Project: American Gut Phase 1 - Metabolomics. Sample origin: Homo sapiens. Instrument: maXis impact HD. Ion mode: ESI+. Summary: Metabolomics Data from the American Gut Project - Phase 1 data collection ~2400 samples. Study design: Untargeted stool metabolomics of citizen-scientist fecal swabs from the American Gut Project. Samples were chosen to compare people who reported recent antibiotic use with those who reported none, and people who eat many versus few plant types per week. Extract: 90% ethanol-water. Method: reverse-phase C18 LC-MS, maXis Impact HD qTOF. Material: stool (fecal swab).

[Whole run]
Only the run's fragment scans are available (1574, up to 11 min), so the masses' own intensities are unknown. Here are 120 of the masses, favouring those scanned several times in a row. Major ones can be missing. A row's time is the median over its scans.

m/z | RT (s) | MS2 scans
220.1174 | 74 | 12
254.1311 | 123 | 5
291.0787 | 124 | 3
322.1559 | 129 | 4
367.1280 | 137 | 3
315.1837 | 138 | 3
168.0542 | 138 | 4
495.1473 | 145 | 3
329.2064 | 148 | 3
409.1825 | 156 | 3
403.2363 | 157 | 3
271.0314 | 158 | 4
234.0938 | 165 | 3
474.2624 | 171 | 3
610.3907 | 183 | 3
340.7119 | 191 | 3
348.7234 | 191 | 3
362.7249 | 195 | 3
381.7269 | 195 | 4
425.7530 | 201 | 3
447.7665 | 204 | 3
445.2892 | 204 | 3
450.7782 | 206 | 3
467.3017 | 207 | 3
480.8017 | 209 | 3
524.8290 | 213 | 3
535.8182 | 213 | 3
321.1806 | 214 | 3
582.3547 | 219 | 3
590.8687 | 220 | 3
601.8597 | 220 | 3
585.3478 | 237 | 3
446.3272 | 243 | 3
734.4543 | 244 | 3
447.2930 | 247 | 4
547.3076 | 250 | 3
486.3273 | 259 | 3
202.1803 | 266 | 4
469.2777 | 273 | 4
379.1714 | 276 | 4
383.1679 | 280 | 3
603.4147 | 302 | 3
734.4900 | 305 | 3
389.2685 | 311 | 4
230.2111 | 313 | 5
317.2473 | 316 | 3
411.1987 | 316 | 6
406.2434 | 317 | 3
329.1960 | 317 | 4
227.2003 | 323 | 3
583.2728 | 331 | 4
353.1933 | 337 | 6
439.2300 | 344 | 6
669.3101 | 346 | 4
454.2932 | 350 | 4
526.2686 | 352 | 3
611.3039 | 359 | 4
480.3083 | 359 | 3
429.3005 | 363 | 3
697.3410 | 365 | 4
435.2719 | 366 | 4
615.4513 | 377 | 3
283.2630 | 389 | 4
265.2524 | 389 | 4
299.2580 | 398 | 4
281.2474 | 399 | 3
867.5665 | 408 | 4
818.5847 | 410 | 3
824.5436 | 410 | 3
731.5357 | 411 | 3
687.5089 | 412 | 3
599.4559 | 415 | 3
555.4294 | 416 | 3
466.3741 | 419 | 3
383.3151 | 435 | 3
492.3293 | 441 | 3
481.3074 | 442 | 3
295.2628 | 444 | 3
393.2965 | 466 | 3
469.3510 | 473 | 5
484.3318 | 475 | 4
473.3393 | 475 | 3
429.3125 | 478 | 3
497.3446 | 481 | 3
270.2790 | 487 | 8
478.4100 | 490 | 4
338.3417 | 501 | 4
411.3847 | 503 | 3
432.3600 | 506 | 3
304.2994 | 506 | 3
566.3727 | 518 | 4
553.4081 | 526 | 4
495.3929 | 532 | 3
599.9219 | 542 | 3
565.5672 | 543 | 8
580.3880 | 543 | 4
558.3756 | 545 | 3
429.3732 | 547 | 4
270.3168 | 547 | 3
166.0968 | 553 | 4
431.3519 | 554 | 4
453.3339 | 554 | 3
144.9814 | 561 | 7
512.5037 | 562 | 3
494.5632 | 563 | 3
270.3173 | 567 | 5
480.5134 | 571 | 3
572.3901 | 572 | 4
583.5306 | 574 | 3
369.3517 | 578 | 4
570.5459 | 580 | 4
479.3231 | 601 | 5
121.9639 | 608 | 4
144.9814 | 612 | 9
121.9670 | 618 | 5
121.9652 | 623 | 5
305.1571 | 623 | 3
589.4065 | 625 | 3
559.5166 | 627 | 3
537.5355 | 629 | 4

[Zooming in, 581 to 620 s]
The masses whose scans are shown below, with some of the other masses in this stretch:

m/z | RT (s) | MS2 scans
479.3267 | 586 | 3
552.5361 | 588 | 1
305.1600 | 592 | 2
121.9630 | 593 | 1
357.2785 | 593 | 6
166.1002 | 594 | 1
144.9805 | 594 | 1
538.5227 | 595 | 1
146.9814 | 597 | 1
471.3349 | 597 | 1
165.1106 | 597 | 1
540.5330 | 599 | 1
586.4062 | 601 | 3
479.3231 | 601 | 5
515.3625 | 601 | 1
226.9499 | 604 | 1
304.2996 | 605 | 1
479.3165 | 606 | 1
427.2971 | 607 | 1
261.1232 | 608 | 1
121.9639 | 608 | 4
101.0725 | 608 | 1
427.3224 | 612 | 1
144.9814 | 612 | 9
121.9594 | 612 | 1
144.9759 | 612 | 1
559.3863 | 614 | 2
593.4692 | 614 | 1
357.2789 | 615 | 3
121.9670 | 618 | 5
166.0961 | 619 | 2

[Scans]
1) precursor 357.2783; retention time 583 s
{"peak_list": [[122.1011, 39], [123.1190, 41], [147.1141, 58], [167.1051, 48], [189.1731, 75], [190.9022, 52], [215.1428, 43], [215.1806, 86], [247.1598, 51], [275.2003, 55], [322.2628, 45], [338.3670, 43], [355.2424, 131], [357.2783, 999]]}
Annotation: The ion is C24H37O2+. A better scan would help confirm this.

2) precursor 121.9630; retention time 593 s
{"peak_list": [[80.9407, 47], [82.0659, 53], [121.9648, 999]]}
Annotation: Reads as inorganic or metal-containing ion. A better scan would help confirm this. Estimated probability 0.71.

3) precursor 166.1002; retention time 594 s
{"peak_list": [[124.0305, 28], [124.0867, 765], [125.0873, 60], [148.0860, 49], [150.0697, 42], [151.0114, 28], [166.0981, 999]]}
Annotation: Fragment formulas: 148.0860 C8H10N3+, 124.0867 C6H10N3+. C8H12N3O+; most likely C8H11N3O as [M+H]+. No structure assigned. Estimated probability 0.83.
Candidates for C8H11N3O [M+H]+, with the chance of each:
  CC(=O)Nc1ccc(C)c(N)n1 (in silico) 8%
  N-(2,4-diaminophenyl)acetamide, CC(=O)Nc1ccc(N)cc1N 8%
  CC(=O)Nc1nc(N)ccc1C (in silico) 4%
  CC(=O)Nc1cc(C)cc(N)n1 (in silico) 4%
  other 76%

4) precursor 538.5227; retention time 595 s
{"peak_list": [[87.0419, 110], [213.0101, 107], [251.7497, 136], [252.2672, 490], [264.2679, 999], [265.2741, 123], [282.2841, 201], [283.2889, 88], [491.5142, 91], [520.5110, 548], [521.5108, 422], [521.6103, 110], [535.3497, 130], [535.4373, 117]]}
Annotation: Neutral losses: H2O to 520.5110. A weak lead: Cer 34:1;O2, C34H67NO3, [M+H]+. A better scan would help confirm this. Estimated probability 0.64.

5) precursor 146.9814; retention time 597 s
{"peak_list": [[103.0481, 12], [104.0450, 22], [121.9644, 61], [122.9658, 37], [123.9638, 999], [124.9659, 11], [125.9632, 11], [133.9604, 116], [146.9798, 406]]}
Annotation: Reads as inorganic or metal-containing ion. Estimated probability 0.80.

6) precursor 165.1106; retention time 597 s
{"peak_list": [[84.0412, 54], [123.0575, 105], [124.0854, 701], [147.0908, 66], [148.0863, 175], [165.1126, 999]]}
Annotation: Unassigned.

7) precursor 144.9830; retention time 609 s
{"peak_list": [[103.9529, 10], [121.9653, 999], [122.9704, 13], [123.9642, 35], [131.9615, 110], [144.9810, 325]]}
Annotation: Ion formula probably C5H2N2NaS+. A better scan would help confirm this. Much of the strong signal is not assigned to this ion.

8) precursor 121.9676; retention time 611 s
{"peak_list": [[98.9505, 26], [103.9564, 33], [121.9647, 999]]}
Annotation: Reads as inorganic or metal-containing ion. A better scan would help confirm this. Estimated probability 0.72.

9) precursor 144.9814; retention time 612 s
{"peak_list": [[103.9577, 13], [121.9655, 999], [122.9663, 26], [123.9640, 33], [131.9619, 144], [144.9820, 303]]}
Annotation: Reads as inorganic or metal-containing ion. Estimated probability 0.80.

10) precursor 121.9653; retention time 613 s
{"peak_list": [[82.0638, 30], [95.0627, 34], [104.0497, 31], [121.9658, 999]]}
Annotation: Reads as inorganic or metal-containing ion. A better scan would help confirm this. Estimated probability 0.51.

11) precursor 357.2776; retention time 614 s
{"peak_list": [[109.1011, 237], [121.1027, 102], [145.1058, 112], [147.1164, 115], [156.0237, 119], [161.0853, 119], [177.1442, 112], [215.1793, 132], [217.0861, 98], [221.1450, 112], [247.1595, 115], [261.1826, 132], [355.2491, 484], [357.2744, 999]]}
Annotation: Small ions: 147.1164 C11H15+, 109.1011 C8H13+.

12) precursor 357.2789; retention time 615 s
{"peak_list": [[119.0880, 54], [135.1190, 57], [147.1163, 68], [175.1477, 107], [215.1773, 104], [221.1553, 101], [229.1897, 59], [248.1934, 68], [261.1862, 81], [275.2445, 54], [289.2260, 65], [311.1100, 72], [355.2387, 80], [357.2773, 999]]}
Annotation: Peaks explained: 175.1477 C13H19+, 147.1163 C11H15+. The ion is C24H37O2+.

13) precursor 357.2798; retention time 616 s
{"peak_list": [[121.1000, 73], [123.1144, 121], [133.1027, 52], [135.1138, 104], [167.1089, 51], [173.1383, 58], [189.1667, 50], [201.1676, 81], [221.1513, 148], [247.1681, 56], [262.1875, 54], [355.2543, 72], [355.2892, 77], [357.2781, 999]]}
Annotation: Fragment formulas: 247.1681 C16H23O2+, 121.1000 C9H13+. Ion formula probably C24H37O2+.

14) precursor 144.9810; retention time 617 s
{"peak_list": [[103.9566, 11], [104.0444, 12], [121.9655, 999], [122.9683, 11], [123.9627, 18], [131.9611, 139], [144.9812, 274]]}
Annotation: Reads as inorganic or metal-containing ion. Estimated probability 0.80.

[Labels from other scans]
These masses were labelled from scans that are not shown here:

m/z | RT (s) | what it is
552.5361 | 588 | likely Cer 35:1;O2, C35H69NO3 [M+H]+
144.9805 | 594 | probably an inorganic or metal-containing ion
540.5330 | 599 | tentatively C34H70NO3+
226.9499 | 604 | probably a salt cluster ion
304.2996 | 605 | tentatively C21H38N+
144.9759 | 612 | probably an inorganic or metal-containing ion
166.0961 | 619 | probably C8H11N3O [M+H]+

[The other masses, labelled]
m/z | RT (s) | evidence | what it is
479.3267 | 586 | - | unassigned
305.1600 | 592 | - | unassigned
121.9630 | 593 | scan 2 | probably an inorganic or metal-containing ion
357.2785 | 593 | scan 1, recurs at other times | probably C24H37O2+ (perhaps background, or a peak's tail)
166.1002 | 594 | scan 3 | probably C8H11N3O [M+H]+
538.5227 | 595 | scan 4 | tentatively Cer 34:1;O2, C34H67NO3 [M+H]+
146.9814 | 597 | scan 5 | probably an inorganic or metal-containing ion
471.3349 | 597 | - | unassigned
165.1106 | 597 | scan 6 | unassigned
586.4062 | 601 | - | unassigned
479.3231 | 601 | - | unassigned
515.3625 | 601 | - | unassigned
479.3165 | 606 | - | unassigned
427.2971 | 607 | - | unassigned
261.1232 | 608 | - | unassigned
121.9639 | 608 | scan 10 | probably an inorganic or metal-containing ion
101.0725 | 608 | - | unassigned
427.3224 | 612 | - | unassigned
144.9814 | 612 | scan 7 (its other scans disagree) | tentatively C5H2N2NaS+ (the spectrum may be mixed)
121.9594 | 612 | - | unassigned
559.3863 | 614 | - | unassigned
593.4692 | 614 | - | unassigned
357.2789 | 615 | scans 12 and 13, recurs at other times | probably C24H37O2+ (perhaps background, or a peak's tail)
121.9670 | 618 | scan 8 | probably an inorganic or metal-containing ion